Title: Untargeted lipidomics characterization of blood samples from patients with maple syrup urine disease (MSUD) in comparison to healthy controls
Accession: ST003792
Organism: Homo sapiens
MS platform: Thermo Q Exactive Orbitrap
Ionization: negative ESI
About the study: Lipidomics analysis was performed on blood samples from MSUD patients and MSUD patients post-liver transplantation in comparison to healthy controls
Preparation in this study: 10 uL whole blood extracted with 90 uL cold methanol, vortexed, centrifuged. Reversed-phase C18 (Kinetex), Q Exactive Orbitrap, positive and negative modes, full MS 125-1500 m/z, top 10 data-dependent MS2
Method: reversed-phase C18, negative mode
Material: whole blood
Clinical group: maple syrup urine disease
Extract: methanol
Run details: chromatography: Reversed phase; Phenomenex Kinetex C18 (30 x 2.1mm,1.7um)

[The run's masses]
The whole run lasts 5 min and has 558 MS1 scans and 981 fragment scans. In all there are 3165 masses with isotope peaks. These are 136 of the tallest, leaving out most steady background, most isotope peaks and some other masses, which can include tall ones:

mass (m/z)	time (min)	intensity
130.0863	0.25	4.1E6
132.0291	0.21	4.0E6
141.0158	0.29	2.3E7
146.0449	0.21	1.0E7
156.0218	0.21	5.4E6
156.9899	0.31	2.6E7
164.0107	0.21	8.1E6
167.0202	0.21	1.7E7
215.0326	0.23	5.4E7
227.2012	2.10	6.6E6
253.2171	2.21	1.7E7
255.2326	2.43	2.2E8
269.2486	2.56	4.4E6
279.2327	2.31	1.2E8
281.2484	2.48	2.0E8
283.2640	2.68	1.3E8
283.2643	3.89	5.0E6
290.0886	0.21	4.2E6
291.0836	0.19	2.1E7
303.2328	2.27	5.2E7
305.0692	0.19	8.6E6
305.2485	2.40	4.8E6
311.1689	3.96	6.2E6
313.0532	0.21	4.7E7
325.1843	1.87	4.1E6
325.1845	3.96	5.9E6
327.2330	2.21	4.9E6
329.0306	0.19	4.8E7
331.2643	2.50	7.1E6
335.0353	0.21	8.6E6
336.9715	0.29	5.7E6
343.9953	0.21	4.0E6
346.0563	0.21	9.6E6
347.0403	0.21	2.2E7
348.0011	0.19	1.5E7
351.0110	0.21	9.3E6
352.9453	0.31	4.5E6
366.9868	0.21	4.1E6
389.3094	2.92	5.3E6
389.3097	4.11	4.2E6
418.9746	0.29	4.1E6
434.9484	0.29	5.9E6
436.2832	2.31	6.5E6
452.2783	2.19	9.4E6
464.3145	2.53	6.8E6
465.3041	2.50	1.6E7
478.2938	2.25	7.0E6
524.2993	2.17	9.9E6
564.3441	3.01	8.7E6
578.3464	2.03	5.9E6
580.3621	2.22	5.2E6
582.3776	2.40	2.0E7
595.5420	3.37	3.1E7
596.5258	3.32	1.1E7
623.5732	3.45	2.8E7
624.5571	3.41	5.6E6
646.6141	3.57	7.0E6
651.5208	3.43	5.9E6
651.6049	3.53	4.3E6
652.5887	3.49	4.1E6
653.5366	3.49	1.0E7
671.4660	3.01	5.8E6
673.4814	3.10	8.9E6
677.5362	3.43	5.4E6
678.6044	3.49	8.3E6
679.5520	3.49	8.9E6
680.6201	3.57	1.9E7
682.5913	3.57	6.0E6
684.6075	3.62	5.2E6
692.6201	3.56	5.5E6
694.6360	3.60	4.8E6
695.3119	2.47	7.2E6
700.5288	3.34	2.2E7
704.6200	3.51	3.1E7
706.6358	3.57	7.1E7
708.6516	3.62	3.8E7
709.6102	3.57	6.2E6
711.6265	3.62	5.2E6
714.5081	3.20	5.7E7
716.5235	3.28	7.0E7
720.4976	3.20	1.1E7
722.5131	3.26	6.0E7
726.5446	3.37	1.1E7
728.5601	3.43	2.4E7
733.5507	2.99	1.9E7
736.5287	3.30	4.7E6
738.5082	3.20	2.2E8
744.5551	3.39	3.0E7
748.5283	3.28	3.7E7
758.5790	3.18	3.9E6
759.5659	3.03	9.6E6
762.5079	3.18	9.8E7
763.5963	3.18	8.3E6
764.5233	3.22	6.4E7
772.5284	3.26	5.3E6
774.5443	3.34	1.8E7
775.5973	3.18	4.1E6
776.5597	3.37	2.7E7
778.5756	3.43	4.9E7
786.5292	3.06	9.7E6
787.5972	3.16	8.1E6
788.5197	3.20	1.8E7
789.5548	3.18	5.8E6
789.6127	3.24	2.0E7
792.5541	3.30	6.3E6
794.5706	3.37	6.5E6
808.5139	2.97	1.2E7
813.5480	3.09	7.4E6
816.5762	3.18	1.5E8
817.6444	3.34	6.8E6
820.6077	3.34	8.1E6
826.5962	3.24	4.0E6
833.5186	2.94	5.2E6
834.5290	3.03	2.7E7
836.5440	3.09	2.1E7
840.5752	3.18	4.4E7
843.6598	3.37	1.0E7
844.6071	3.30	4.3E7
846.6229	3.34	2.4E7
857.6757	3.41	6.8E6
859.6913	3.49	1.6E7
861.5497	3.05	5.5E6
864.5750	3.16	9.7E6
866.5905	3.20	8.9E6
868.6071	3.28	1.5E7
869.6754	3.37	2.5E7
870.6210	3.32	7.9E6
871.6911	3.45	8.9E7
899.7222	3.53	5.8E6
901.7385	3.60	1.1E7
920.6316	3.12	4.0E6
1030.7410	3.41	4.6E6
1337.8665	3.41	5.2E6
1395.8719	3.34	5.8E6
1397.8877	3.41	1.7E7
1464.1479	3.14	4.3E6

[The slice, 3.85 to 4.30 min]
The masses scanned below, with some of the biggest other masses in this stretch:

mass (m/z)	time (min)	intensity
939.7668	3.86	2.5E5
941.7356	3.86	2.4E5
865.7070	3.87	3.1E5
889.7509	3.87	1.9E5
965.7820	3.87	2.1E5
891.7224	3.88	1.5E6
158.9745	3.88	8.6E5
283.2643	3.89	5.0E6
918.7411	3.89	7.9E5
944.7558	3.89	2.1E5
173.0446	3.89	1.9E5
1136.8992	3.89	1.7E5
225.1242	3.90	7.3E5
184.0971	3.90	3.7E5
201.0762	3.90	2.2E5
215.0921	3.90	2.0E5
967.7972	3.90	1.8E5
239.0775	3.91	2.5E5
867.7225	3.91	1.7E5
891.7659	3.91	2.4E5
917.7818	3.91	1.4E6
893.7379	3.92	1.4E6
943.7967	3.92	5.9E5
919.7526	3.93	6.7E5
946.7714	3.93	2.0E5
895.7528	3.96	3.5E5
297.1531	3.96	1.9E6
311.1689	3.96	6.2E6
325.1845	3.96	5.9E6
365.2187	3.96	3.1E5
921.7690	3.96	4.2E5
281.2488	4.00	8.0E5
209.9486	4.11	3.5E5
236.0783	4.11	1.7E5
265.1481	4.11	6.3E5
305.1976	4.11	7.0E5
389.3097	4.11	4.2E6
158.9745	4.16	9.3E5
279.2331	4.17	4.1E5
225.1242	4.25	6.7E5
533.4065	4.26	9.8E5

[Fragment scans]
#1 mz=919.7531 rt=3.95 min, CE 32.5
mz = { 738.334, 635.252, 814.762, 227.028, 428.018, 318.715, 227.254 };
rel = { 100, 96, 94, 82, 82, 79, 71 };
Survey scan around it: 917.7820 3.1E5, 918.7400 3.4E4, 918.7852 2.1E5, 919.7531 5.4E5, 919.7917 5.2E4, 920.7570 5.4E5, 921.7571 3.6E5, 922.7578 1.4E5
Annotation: Best ion formula, uncertain: C57H104ClO6-. Some main peaks are unassigned, so the spectrum may be mixed.

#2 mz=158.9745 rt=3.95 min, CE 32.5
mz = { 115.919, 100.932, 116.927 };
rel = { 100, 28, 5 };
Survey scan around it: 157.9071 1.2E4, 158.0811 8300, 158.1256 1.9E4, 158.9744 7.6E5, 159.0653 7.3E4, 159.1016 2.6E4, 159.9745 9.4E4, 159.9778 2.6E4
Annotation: Reads as inorganic or metal-containing ion.

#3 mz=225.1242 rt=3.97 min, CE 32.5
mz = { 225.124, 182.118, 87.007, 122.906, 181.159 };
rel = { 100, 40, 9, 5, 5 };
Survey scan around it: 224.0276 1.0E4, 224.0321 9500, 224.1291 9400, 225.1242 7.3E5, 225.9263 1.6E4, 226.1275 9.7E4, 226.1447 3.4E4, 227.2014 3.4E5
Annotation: Likely formula C11H18N2O3 ([M-H]-, ion C11H17N2O3-). Class: Diazines. A better scan would help confirm this.
Ranked candidates for C11H18N2O3 [M-H]-: pentobarbital, CCCC(C)C1(CC)C(=O)NC(=O)NC1=O 24%; Amobarbital, CCC1(CCC(C)C)C(=O)N=C(O)NC1=O 18%; 5-ethyl-5-pentan-3-yl-1,3-diazinane-2,4,6-trione, CCC(CC)C1(CC)C(=O)NC(=O)NC1=O 5%; 5-ethyl-5-pentyl-1,3-diazinane-2,4,6-trione, CCCCCC1(CC)C(=O)NC(=O)NC1=O 5%; 5-butyl-5-propyl-1,3-diazinane-2,4,6-trione, CCCCC1(CCC)C(=O)NC(=O)NC1=O 3%; none of these 45%

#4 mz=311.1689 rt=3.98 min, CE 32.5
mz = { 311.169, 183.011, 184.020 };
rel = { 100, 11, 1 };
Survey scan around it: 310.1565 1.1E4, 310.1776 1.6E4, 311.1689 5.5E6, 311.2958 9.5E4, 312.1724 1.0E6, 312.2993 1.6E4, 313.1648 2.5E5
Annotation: Likely formula C17H28O3S ([M-H]-, ion C17H27O3S-). Class: Benzene and substituted derivatives.
Ranked candidates for C17H28O3S [M-H]-: 4-undecan-3-ylbenzenesulfonic acid, CCCCCCCCC(CC)c1ccc(S(=O)(=O)O)cc1 13%; 4-undecan-6-ylbenzenesulfonic acid, CCCCCC(CCCCC)c1ccc(S(=O)(=O)O)cc1 11%; C11-LAS, CCCCCCC(CCCC)c1ccc(S(=O)(=O)O)cc1 7%; 4-undecan-2-ylbenzenesulfonic acid, CCCCCCCCCC(C)c1ccc(S(=O)(=O)O)cc1 7%; none of these 62%

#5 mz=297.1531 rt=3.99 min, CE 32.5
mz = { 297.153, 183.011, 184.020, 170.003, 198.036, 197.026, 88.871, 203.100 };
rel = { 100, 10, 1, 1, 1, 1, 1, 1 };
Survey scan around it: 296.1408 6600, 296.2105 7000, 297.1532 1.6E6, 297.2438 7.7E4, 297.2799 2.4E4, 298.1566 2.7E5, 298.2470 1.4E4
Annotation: Likely formula C16H26O3S ([M-H]-, ion C16H25O3S-). Class: Benzene and substituted derivatives.
Ranked candidates for C16H26O3S [M-H]-: 4-decan-3-ylbenzenesulfonic acid, CCCCCCCC(CC)c1ccc(S(=O)(=O)O)cc1 19%; 4-decan-2-ylbenzenesulfonic acid, CCCCCCCCC(C)c1ccc(S(=O)(=O)O)cc1 7%; 4-decylbenzenesulfonic acid, CCCCCCCCCCc1ccc(S(=O)(=O)O)cc1 5%; 4-decan-5-ylbenzenesulfonic acid, CCCCCC(CCCC)c1ccc(S(=O)(=O)O)cc1 4%; C10-LAS, CCCCCCC(CCC)c1ccc(S(=O)(=O)O)cc1 4%; none of these 61%

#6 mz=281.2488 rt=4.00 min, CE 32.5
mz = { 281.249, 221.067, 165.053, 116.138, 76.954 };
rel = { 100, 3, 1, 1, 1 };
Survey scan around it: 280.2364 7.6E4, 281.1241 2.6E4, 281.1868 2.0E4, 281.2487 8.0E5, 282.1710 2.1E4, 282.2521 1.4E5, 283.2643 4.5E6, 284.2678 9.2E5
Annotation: Best ion formula, uncertain: C18H33O2-.

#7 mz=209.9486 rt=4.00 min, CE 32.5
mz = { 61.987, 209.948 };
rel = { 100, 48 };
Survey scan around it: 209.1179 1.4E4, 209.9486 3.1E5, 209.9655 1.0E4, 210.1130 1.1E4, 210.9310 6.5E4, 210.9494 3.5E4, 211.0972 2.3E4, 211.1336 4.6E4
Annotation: Reads as inorganic or metal-containing ion.

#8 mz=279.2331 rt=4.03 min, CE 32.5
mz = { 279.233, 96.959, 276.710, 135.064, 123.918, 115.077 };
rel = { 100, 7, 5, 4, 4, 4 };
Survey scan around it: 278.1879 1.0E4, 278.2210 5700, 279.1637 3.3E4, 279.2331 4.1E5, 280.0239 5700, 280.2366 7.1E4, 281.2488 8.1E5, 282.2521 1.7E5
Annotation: Best ion formula, uncertain: C18H31O2-.

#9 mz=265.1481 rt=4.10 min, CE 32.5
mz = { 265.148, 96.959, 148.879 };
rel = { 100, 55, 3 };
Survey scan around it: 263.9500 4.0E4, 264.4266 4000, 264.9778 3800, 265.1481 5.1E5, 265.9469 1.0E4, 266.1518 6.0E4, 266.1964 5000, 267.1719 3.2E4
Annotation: Best ion formula, uncertain: C12H25O4S-. A better scan would help confirm this.

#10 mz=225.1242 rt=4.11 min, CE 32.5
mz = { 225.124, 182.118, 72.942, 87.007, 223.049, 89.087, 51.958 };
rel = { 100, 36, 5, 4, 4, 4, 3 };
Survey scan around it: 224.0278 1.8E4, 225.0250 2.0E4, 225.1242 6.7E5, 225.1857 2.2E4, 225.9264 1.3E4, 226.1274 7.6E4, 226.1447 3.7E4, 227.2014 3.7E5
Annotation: Likely formula C11H18N2O3 ([M-H]-, ion C11H17N2O3-). A better scan would help confirm this.
Ranked candidates for C11H18N2O3 [M-H]-: pentobarbital, CCCC(C)C1(CC)C(=O)NC(=O)NC1=O 23%; none of these 77%

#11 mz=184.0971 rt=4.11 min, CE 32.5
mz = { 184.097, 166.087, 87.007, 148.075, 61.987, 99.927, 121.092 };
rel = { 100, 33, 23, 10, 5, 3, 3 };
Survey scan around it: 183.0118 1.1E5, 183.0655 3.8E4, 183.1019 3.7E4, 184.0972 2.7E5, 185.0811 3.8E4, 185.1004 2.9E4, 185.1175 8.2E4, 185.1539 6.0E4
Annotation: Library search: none. No formula scored well. Losses from the precursor: H2O to 166.087, 2 H2O to 148.075.

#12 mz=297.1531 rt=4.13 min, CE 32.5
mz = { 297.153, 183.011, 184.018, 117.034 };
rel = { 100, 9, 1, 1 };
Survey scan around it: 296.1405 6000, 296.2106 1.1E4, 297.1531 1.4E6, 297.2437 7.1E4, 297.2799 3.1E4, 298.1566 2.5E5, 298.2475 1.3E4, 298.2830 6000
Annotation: Fragments: 183.011 C8H7O3S-, 117.034 C8H5O-. Best ion formula, uncertain: C16H25O3S-.
Ranked candidates for C16H26O3S [M-H]-: 4-decan-3-ylbenzenesulfonic acid, CCCCCCCC(CC)c1ccc(S(=O)(=O)O)cc1 22%; none of these 78%

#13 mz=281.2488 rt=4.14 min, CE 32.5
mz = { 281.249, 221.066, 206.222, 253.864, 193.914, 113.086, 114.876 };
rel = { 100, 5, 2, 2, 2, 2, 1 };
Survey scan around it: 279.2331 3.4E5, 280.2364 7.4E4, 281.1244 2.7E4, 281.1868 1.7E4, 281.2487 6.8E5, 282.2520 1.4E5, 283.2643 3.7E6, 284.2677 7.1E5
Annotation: Best ion formula, uncertain: C18H33O2-.

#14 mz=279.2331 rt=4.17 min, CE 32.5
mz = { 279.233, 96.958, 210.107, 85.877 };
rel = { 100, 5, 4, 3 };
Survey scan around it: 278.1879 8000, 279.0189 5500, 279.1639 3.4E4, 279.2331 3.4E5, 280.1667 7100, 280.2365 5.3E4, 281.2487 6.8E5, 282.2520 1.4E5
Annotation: Best ion formula, uncertain: C18H31O2-.

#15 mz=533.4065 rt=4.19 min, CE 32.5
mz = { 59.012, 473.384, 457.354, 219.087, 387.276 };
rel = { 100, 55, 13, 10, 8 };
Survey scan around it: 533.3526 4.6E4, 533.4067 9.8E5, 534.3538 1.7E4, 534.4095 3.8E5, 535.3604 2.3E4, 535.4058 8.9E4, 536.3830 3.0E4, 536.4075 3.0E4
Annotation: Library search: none. Ranked ion formulas (unconfirmed): C30H53N4O4-, score 0.09. Losses from the precursor: C2H4O2 to 473.384.

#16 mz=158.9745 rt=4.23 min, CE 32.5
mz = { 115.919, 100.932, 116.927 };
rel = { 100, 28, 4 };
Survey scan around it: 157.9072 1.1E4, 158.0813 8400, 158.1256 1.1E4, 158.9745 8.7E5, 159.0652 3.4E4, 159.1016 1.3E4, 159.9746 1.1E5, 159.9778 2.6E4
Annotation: Reads as inorganic or metal-containing ion.

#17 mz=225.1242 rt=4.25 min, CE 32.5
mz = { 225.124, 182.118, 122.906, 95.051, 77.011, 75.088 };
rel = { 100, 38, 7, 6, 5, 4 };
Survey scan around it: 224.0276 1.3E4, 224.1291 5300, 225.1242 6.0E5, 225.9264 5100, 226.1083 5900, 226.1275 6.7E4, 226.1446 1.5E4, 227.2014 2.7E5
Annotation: Fragment formulas: 182.118 C10H16NO2-, 95.051 C6H7O-. Best ion formula, uncertain: C11H17N2O3-.
Ranked candidates for C11H18N2O3 [M-H]-: pentobarbital, CCCC(C)C1(CC)C(=O)NC(=O)NC1=O 32%; none of these 68%

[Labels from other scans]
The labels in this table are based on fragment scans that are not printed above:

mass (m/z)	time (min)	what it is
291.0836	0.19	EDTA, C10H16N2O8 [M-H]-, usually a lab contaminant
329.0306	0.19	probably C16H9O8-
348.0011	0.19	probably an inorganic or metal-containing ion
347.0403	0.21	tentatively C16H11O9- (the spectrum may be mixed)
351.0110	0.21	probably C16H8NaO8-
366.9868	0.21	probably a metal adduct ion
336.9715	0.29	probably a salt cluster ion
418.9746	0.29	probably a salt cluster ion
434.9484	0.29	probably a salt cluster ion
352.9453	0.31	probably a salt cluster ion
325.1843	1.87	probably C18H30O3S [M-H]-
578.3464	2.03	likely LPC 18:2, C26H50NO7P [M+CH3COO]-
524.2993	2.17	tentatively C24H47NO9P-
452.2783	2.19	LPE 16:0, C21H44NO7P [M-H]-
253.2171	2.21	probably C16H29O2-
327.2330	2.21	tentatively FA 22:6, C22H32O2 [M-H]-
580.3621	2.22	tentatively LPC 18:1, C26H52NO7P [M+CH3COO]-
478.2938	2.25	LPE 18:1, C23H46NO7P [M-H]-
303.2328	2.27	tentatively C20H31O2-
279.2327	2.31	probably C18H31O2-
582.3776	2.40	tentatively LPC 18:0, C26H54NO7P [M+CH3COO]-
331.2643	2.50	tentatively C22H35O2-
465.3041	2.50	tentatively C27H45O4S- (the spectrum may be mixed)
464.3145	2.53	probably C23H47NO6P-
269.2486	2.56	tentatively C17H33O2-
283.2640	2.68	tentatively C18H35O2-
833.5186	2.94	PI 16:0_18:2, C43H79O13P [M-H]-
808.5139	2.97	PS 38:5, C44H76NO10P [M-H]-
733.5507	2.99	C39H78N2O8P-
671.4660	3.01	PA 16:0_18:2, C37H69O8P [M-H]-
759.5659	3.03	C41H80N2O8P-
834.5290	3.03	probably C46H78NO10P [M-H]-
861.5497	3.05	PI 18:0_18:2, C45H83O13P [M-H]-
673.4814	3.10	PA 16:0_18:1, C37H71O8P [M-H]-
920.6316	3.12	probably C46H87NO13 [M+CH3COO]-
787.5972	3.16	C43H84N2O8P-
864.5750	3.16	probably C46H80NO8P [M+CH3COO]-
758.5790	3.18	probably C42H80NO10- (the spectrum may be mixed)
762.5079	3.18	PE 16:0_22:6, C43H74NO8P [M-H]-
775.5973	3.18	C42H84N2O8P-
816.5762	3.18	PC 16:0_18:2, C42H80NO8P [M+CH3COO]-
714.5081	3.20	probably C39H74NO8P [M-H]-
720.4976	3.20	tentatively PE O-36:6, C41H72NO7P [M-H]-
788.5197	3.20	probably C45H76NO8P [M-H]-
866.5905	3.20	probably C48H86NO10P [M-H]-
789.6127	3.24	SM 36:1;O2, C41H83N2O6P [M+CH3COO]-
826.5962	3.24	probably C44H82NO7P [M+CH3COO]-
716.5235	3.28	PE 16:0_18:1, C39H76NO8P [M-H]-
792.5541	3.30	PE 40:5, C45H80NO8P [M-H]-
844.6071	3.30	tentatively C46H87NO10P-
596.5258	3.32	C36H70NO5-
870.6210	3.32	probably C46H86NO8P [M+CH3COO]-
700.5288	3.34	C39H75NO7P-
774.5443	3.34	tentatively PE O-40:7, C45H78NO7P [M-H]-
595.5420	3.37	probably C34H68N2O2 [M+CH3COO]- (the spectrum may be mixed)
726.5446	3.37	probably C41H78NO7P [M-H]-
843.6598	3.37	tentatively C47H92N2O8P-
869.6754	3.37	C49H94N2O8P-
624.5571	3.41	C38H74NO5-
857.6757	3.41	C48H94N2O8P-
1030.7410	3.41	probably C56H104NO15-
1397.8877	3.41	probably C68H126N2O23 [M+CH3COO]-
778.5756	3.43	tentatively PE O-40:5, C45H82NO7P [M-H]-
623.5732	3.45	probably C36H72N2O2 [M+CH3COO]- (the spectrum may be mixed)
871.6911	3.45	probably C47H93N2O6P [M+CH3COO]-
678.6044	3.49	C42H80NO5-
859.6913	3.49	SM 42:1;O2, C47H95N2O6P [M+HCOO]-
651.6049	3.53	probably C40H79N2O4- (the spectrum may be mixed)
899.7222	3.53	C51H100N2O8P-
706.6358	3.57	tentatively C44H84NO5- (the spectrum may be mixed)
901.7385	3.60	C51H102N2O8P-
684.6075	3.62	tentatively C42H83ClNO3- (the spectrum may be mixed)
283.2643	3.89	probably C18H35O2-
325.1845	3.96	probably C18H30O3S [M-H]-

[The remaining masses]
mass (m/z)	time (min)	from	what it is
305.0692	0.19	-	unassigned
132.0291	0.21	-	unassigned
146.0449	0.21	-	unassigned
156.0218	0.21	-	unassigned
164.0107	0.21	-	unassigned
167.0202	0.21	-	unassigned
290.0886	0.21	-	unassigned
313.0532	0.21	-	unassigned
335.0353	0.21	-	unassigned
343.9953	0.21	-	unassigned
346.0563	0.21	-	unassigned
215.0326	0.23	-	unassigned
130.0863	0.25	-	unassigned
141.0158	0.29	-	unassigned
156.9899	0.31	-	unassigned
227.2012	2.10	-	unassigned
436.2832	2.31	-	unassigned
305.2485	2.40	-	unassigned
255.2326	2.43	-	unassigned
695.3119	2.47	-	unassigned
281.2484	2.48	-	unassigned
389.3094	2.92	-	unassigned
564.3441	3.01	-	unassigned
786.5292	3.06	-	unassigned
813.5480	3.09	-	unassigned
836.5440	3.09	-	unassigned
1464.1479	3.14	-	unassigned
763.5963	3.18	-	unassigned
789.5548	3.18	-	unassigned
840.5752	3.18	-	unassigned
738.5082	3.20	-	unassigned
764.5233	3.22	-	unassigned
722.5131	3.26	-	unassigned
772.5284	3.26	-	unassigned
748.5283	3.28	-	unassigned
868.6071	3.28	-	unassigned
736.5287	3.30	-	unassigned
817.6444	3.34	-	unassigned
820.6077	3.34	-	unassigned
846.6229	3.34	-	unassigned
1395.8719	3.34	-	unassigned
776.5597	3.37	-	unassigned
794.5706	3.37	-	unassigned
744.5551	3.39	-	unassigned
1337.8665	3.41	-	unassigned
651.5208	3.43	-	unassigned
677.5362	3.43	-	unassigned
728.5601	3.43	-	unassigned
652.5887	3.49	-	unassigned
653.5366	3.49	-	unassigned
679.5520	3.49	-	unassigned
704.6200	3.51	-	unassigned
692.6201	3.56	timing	probably [M+HCOO]- of the molecule that gives 706.6358 (tentatively C42H81NO3)
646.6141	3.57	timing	probably [M-H]- of the molecule that gives 706.6358 (tentatively C42H81NO3)
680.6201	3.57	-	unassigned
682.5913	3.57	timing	probably [M+Cl]- of the molecule that gives 706.6358 (tentatively C42H81NO3)
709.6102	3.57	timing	probably [M+NO3]- of the molecule that gives 706.6358 (tentatively C42H81NO3)
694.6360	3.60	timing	probably [M+HCOO]- of the molecule that gives 684.6075 (tentatively C42H83NO3)
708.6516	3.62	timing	probably [M+CH3COO]- of the molecule that gives 684.6075 (tentatively C42H83NO3)
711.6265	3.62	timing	probably [M+NO3]- of the molecule that gives 684.6075 (tentatively C42H83NO3)
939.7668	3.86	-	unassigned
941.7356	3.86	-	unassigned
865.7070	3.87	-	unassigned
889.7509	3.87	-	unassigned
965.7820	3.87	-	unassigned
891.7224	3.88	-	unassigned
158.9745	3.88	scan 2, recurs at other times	probably an inorganic or metal-containing ion (perhaps background, or a peak's tail)
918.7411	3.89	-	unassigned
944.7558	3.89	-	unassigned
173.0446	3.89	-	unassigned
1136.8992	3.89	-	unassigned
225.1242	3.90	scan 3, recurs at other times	probably C11H18N2O3 [M-H]- (perhaps background, or a peak's tail)
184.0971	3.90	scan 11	unassigned
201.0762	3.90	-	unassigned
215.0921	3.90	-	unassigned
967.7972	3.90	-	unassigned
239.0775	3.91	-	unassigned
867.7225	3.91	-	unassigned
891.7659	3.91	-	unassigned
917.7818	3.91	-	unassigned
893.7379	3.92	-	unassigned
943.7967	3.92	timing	probably [M+CH3COO]- of the molecule that gives 919.7526 (tentatively C57H104O6)
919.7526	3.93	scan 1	tentatively C57H104ClO6- (the spectrum may be mixed), which with 943.7967 and 946.7714 fits [M+Cl]- of C57H104O6
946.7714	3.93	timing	probably [M+NO3]- of the molecule that gives 919.7526 (tentatively C57H104O6)
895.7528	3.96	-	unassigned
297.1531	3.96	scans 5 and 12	probably C16H26O3S [M-H]-
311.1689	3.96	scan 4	probably C17H28O3S [M-H]-
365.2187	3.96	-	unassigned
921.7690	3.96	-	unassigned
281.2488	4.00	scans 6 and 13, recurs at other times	tentatively C18H33O2- (perhaps background, or a peak's tail)
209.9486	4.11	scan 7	probably an inorganic or metal-containing ion
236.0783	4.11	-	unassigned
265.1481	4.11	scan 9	tentatively C12H25O4S-
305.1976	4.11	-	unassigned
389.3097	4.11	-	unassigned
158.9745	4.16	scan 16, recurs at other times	probably an inorganic or metal-containing ion (perhaps background, or a peak's tail)
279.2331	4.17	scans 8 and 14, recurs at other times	tentatively C18H31O2- (perhaps background, or a peak's tail)
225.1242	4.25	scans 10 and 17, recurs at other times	probably C11H18N2O3 [M-H]- (perhaps background, or a peak's tail)
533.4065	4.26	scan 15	unassigned

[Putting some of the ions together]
- At 3.57 min, 5 masses probably come from one molecule, C42H81NO3: 706.6358 [M+CH3COO]-, 646.6141 [M-H]-, 692.6201 [M+HCOO]-, 682.5913 [M+Cl]- and 709.6102 [M+NO3]-.
- At 3.62 min, 4 masses probably come from one molecule, C42H83NO3: 684.6075 [M+Cl]-, 694.6360 [M+HCOO]-, 708.6516 [M+CH3COO]- and 711.6265 [M+NO3]-.
- At 3.93 min, 3 masses probably come from one molecule, C57H104O6: 919.7526 [M+Cl]-, 943.7967 [M+CH3COO]- and 946.7714 [M+NO3]-.